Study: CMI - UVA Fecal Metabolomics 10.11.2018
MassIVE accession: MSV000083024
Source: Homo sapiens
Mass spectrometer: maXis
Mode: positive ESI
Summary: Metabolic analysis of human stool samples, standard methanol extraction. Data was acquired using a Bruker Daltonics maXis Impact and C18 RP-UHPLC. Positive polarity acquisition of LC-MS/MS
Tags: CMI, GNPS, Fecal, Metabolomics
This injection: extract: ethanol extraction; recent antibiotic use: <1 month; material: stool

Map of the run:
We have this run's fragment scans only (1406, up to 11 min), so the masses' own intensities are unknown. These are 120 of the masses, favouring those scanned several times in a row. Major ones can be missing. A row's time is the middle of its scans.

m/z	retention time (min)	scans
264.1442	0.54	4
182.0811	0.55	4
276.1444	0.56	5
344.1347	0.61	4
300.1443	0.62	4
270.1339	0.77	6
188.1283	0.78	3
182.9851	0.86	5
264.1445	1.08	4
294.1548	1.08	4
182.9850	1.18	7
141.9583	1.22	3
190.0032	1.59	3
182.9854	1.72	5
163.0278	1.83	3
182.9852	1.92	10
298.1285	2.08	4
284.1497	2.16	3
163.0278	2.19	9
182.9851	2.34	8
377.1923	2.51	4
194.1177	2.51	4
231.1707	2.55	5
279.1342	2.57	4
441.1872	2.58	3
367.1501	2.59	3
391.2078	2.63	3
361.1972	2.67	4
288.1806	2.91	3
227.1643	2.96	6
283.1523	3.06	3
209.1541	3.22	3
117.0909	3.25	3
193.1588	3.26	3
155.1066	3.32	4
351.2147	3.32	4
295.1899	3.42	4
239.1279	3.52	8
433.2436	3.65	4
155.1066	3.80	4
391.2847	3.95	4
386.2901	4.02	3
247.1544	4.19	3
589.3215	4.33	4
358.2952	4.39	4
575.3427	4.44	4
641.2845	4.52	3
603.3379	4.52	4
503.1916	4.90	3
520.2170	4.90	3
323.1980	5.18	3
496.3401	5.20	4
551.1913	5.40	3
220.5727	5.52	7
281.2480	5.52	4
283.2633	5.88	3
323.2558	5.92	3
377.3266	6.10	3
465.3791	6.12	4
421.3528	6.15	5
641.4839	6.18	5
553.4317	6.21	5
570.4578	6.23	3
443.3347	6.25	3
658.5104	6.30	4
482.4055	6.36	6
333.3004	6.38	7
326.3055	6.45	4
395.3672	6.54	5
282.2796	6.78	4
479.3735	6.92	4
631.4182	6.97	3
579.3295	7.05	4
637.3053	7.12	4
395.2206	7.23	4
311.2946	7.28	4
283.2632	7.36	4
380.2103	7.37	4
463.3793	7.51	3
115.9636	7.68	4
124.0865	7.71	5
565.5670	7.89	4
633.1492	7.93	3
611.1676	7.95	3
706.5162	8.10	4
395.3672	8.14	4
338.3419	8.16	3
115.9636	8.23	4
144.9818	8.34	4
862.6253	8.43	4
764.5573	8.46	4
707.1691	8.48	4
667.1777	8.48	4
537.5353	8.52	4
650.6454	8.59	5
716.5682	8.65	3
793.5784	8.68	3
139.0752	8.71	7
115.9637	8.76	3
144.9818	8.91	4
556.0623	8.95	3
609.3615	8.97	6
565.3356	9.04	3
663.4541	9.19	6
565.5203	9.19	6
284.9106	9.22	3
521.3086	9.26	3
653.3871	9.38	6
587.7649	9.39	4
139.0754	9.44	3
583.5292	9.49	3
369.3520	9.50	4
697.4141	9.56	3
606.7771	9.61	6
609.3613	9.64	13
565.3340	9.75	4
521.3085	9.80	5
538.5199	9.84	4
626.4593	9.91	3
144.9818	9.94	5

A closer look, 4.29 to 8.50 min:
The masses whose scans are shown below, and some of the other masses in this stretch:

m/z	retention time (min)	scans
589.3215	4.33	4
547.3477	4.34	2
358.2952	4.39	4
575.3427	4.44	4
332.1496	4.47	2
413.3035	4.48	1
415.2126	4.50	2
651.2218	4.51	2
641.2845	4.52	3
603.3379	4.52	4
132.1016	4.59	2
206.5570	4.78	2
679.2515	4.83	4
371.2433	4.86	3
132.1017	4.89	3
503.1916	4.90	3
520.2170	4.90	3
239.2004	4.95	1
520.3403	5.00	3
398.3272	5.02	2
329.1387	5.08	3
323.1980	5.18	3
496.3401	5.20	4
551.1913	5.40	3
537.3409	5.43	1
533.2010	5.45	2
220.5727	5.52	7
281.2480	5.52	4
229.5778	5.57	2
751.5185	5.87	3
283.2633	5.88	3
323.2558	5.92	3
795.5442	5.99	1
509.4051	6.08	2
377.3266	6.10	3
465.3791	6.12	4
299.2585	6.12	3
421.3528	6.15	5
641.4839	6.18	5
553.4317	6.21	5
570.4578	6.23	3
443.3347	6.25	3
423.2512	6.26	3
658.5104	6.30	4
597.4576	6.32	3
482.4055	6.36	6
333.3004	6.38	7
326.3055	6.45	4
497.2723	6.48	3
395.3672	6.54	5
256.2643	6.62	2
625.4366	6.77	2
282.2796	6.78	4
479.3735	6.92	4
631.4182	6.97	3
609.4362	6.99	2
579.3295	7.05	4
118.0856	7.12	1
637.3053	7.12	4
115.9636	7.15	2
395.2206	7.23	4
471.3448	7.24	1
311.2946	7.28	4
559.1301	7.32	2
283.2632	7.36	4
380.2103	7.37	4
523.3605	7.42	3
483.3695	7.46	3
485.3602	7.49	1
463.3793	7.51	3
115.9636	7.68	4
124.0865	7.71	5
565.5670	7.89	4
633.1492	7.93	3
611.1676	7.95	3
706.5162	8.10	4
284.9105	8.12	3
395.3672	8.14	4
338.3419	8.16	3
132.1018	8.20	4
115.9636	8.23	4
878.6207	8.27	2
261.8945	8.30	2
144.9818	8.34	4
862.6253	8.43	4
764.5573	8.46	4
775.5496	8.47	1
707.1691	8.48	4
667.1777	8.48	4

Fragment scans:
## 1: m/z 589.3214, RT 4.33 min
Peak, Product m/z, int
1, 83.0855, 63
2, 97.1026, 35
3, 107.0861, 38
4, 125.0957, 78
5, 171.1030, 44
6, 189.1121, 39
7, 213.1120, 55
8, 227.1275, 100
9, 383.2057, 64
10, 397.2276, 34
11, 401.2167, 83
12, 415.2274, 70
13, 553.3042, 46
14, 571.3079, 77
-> Best ion formula, uncertain: C29H49O12+.

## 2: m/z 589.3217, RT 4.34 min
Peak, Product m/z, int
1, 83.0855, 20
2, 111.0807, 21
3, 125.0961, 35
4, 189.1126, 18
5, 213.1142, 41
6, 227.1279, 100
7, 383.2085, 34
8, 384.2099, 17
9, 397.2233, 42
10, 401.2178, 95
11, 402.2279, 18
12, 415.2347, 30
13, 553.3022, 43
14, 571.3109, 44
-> Best ion formula, uncertain: C29H49O12+.

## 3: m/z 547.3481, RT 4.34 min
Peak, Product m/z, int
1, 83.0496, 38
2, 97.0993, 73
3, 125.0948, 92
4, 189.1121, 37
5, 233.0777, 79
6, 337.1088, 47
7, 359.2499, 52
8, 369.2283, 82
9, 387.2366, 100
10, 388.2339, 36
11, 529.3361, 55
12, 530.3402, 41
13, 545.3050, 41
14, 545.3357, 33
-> Best ion formula, uncertain: C28H51O10+. This scan alone may not settle the call.

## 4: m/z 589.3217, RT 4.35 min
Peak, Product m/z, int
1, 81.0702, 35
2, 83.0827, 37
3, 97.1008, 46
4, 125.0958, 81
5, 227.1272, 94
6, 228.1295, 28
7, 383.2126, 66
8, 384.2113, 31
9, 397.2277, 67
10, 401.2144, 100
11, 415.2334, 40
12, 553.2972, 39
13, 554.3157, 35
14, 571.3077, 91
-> Ion formula C29H49O12+; adduct and structure open. This scan alone may not settle the call.

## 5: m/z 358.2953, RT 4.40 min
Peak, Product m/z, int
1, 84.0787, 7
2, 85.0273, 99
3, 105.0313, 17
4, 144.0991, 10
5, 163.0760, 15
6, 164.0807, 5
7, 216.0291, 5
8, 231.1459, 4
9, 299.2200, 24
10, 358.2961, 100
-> Ion formula C20H40NO4+; adduct and structure open. This scan alone may not settle the call.

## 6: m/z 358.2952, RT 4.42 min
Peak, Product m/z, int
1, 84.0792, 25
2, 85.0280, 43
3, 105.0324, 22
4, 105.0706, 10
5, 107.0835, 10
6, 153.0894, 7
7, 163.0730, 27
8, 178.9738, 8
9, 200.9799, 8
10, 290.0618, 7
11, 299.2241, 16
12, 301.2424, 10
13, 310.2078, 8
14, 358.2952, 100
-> Best ion formula, uncertain: C20H40NO4+.

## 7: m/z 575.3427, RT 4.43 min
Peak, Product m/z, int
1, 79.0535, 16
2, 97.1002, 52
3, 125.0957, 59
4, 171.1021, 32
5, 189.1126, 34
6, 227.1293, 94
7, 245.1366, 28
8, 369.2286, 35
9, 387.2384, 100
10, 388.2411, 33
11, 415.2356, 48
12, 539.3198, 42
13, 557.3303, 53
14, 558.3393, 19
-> Best ion formula, uncertain: C29H51O11+.

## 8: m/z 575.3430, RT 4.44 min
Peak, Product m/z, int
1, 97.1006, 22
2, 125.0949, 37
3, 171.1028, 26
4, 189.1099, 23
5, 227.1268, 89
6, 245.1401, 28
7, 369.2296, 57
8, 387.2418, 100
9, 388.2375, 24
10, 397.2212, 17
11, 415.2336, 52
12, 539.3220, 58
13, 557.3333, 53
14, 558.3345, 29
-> Best ion formula, uncertain: C29H51O11+. This scan alone may not settle the call.

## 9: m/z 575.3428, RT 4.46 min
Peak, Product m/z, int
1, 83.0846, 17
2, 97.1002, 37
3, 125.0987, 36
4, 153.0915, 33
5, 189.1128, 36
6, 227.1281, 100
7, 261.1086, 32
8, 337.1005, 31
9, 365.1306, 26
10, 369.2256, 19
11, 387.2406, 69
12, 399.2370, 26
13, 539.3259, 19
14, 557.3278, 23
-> Best ion formula, uncertain: C29H51O11+. This scan alone may not settle the call.

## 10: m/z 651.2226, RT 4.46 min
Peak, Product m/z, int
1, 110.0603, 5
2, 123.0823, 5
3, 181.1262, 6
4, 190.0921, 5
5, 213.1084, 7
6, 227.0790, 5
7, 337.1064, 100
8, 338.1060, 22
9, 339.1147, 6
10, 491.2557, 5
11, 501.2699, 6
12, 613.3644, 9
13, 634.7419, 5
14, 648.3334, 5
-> Best ion formula, uncertain: C36H36NaO10+. This scan alone may not settle the call.

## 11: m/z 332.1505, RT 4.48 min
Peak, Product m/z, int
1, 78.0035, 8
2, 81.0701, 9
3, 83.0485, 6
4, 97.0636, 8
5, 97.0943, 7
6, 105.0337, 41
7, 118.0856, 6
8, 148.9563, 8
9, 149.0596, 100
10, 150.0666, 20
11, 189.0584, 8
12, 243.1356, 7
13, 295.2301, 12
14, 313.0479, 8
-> Ion formula C18H22NO5+; adduct and structure open. This scan alone may not settle the call.

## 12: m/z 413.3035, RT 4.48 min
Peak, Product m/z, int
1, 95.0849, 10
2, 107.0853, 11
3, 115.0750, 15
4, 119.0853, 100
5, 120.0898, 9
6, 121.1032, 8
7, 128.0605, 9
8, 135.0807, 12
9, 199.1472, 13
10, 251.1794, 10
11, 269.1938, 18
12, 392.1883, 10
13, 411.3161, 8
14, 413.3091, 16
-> Best ion formula, uncertain: C27H41O3+. This scan alone may not settle the call.
Structure candidates, most likely first:
Calcipotriol, C=C1C(=CC=C2CCCC3(C)C2CCC3C(C)C=CC(O)C2CC2)CC(O)CC1O as [M+H]+: 24%
C=C1C(=CC=C2CCCC3(C)C2CCC3C(C)C=C=CC(C)(C)O)CC(O)CC1O as [M+H]+: 12%
Ruscogenin, CC1CCC2(OC1)OC1CC3C4CC=C5CC(O)CC(O)C5(C)C4CCC3(C)C1C2C as [M+H-H2O]+: 8%
none of these: 56%

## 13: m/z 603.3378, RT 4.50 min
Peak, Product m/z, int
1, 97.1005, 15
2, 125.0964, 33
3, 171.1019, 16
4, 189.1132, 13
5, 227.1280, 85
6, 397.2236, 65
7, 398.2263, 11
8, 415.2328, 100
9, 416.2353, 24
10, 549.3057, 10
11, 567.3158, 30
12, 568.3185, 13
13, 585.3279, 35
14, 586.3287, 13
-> Best ion formula, uncertain: C30H51O12+.

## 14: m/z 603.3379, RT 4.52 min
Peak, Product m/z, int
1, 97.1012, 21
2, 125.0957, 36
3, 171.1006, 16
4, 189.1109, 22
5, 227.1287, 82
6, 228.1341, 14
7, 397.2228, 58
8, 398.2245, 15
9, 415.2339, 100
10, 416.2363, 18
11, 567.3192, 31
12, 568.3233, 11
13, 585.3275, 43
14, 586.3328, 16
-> Ion formula C30H51O12+; adduct and structure open.

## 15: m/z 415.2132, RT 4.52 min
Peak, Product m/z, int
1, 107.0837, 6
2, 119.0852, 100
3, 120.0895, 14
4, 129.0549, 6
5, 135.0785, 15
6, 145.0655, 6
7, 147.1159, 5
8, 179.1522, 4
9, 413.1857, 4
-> Likely formula C24H30O6 ([M+H]+, ion C24H31O6+). This scan alone may not settle the call.
Structure candidates for C24H30O6 [M+H]+, most likely first:
Dimethyldibenzylidene sorbitol, Cc1ccc(C2OC3COC(c4ccc(C)c(C)c4)OC3C(C(O)CO)O2)cc1C: 13%
Austinoneol, C=C1C2(C)CC3=C(C)C4(C=CC(=O)OC4(C)C)CCC3(C)C1(C(=O)OC)C(=O)C2O: 7%
none of these: 80%

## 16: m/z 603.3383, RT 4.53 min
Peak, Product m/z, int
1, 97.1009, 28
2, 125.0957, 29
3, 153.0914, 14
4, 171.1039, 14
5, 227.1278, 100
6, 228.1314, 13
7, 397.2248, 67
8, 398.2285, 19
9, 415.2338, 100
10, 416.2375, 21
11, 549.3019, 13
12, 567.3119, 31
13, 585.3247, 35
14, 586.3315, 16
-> Best ion formula, uncertain: C30H51O12+. This scan alone may not settle the call.

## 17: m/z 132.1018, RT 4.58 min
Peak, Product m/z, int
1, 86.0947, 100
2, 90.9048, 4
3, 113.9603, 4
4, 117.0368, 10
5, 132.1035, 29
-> Ion formula C6H14NO2+; adduct and structure open.

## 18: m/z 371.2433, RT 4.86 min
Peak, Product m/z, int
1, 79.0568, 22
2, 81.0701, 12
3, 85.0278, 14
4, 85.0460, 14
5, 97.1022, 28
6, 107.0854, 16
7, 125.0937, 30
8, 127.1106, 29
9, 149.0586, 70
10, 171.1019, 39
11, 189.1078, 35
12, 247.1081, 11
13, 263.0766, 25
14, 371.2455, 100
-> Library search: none. No confident formula. Low-mass fragments fit 171.1019 C9H15O3+, 107.0854 C8H11+, 81.0701 C6H9+.

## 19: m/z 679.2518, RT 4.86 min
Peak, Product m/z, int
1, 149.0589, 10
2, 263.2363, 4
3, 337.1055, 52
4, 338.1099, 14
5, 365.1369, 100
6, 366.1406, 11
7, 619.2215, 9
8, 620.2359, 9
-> Best ion formula, uncertain: C38H40NaO10+. This ion alone may not settle the call.

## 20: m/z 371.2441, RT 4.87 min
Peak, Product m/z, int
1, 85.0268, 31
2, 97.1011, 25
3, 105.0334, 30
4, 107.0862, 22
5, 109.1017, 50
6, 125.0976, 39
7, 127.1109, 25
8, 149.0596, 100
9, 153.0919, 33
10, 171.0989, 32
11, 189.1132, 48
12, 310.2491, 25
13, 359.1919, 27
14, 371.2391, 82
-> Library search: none. No confident formula. Low-mass fragments fit 97.1011 C7H13+.

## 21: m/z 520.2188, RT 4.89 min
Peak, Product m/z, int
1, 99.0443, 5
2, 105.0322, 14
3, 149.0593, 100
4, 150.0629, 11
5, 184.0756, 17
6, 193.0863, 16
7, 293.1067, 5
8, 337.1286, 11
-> Best ion formula, uncertain: C26H34NO10+. This ion alone may not settle the call.

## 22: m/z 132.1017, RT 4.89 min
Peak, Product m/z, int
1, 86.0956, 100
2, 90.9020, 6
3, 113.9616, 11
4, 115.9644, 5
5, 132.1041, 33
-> [M+H]+ of C6H13NO2; a weak lead is Leucine, CC(C)CC(N)C(=O)O or something close to it. Class: Carboxylic acids and derivatives.

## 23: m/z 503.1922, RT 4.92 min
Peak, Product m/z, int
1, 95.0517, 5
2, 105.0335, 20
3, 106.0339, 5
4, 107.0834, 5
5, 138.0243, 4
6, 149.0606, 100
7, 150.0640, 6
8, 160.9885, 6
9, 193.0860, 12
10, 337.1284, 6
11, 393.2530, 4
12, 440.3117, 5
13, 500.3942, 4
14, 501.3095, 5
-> Likely formula C26H30O10 ([M+H]+, ion C26H31O10+). This scan alone may not settle the call.
Structure candidates for C26H30O10 [M+H]+, most likely first:
O=C(CCC(=O)OCCOCCOC(=O)c1ccccc1)OCCOCCOC(=O)c1ccccc1 (in silico): 12%
none of these: 88%

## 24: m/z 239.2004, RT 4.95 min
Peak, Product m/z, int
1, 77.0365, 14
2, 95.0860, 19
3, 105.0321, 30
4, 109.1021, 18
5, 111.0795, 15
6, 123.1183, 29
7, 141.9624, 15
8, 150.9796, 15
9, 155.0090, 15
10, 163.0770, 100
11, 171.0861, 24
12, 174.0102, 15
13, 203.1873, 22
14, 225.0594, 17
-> Best ion formula, uncertain: C15H27O2+. Some main peaks are unassigned, so the spectrum may be mixed.

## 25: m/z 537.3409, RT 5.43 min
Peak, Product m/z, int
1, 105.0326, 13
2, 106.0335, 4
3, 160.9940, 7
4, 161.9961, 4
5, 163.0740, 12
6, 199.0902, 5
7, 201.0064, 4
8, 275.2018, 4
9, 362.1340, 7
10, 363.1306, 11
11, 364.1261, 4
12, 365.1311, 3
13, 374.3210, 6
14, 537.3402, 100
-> Best ion formula, uncertain: C28H50NaO8+. This scan alone may not settle the call.

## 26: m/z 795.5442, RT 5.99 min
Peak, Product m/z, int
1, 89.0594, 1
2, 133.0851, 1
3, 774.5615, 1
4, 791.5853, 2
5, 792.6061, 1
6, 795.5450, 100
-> Best ion formula, uncertain: C39H80NaO14+. This ion alone may not settle the call.

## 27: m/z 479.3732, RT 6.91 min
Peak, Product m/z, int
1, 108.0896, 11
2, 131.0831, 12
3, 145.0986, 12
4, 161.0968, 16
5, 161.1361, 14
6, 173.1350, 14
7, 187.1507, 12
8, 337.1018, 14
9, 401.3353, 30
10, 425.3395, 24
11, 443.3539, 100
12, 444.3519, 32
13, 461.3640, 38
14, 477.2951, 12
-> Ion formula C29H51O5+; adduct and structure open.

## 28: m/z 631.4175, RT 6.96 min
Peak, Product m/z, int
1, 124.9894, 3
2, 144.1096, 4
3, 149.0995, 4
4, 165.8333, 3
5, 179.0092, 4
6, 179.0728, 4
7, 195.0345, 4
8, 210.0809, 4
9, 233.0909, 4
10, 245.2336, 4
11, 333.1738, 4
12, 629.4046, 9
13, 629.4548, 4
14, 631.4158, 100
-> Ion formula C35H60NaO8+; adduct and structure open. This ion alone may not settle the call.

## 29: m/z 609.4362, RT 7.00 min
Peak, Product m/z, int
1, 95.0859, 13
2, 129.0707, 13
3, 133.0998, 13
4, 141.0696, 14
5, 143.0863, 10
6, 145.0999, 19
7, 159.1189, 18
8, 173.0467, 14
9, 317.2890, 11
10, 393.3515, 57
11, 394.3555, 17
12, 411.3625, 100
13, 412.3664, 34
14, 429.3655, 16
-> Ion formula C35H61O8+; adduct and structure open.

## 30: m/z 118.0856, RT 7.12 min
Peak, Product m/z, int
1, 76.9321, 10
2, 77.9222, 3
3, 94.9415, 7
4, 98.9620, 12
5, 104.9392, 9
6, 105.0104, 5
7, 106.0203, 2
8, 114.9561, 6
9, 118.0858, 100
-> Likely inorganic or metal-containing ion. This scan alone may not settle the call.

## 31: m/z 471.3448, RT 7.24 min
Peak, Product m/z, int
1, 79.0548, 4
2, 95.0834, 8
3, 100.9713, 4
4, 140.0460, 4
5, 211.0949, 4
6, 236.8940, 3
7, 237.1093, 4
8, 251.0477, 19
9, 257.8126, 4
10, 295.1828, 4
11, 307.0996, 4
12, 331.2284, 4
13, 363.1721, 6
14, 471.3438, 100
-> Best ion formula, uncertain: C28H48NaO4+.

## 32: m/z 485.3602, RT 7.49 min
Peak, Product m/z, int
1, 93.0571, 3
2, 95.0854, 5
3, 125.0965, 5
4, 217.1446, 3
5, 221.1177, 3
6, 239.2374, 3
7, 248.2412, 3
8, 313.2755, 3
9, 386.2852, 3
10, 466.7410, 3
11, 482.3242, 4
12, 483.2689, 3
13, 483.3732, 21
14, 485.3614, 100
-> Best ion formula, uncertain: C29H50NaO4+. This ion alone may not settle the call.

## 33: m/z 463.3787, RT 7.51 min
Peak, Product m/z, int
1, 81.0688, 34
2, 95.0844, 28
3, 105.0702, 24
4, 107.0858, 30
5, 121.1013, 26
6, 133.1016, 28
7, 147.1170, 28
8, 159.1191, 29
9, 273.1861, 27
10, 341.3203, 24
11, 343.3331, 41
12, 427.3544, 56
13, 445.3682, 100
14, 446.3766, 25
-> Likely formula C29H50O4 ([M+H]+, ion C29H51O4+).

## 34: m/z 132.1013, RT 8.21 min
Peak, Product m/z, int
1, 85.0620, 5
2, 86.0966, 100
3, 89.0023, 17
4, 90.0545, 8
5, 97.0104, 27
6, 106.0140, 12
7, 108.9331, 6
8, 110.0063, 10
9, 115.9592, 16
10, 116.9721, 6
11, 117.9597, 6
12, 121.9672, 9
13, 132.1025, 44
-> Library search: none. No confident formula. Losses from the precursor: CH2O2 to 86.0966. Low-mass fragments fit 90.0545 C3H8NO2+, 86.0966 C5H12N+. Possible markers: 86.0966 (leucine or isoleucine immonium).

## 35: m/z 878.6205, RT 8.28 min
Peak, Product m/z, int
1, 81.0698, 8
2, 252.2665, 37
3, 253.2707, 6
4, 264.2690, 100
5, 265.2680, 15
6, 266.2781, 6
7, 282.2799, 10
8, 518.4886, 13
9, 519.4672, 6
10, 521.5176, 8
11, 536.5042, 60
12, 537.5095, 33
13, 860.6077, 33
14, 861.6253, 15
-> A weak lead: Hex2Cer 34:1;O3, C46H87NO14, [M+H]+.

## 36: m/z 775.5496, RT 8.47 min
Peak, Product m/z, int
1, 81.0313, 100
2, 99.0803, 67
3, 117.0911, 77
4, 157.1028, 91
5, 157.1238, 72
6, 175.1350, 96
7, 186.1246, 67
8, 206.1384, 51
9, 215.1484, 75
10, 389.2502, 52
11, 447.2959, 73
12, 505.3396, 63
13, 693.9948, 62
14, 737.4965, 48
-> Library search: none. No confident formula. Low-mass fragments fit 117.0911 C6H13O2+, 99.0803 C6H11O+.

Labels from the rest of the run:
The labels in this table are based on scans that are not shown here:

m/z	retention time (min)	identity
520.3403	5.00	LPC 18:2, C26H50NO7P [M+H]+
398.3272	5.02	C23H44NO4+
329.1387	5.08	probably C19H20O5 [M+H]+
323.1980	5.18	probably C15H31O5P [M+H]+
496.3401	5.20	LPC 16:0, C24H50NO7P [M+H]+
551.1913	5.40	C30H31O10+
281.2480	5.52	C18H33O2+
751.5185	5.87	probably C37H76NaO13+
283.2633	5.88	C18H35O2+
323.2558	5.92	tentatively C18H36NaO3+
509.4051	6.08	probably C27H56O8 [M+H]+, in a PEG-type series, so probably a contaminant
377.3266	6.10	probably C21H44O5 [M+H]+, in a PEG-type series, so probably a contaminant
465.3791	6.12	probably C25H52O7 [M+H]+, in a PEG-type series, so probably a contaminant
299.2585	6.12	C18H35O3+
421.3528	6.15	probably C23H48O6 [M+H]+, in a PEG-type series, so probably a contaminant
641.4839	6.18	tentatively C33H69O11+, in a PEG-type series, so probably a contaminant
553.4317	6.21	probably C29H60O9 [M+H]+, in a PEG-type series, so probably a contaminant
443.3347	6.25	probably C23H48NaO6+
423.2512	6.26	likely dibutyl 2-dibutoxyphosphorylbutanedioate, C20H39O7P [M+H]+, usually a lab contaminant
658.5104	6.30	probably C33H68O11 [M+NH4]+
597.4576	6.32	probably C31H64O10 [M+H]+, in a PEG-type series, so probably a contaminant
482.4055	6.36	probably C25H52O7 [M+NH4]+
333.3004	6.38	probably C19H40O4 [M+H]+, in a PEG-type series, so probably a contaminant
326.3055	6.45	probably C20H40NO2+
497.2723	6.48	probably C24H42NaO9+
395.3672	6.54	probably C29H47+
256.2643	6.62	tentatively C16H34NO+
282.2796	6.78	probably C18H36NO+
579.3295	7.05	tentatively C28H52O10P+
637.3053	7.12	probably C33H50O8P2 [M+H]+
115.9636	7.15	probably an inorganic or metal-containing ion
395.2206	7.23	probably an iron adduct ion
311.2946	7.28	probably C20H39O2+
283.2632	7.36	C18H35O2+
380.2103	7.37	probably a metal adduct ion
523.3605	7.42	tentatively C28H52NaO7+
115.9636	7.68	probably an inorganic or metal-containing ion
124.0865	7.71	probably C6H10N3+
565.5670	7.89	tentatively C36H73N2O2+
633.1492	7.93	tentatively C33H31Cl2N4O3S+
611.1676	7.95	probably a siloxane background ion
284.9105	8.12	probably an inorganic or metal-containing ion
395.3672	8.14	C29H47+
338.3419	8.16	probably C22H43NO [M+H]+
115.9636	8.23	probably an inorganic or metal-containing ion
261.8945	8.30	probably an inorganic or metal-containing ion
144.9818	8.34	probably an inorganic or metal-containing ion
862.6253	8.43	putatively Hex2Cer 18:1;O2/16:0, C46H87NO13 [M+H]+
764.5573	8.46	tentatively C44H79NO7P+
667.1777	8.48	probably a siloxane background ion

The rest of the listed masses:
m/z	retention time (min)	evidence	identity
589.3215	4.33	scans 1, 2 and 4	tentatively C29H49O12+
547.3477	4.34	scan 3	tentatively C28H51O10+
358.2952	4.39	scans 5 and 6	probably C20H40NO4+
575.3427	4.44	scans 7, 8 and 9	tentatively C29H51O11+
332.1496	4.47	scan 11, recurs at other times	probably C18H22NO5+ (perhaps background, or a peak's tail)
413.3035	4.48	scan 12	tentatively C27H41O3+
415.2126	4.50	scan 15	probably C24H30O6 [M+H]+
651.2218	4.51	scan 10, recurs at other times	tentatively C36H36NaO10+ (perhaps background, or a peak's tail)
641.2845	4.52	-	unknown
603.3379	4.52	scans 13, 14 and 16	tentatively C30H51O12+
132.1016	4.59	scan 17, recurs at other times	probably C6H14NO2+ (perhaps background, or a peak's tail)
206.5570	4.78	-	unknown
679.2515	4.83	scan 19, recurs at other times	tentatively C38H40NaO10+ (perhaps background, or a peak's tail)
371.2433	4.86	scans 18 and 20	unknown
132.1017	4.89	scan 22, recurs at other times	tentatively Leucine or an isomer, C6H13NO2 [M+H]+ (perhaps background, or a peak's tail)
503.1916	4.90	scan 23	probably C26H30O10 [M+H]+
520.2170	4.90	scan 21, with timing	probably [M+NH4]+ of the molecule that gives 503.1916 (C26H30O10)
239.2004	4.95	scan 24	tentatively C15H27O2+ (the spectrum may be mixed)
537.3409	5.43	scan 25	tentatively C28H50NaO8+
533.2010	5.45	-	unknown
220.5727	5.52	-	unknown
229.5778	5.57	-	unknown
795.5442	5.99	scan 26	tentatively C39H80NaO14+
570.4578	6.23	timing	probably [M+NH4]+ of the molecule that gives 553.4317 (C29H60O9), in a PEG-type series, so probably a contaminant
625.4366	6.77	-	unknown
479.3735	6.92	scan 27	probably C29H51O5+
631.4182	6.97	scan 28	probably C35H60NaO8+
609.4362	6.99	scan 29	probably C35H61O8+
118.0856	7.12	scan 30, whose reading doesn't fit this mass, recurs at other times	unknown (perhaps background, or a peak's tail)
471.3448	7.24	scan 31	tentatively C28H48NaO4+
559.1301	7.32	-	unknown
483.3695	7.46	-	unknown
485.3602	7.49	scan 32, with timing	probably [M+Na]+ of the molecule that gives 463.3793 (C29H50O4)
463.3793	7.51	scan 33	probably C29H50O4 [M+H]+
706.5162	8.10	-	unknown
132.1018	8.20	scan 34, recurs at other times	unknown (perhaps background, or a peak's tail)
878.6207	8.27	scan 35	tentatively Hex2Cer 34:1;O3, C46H87NO14 [M+H]+
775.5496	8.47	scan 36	unknown
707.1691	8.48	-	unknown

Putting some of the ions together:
- At 4.90 min, 2 masses probably come from one molecule, C26H30O10: 503.1916 [M+H]+ and 520.2170 [M+NH4]+.
- At 6.21 min, 2 masses probably come from one molecule, C29H60O9, in a PEG-type series, so probably a contaminant: 553.4317 [M+H]+ and 570.4578 [M+NH4]+.
- At 7.51 min, 2 masses probably come from one molecule, C29H50O4: 463.3793 [M+H]+ and 485.3602 [M+Na]+.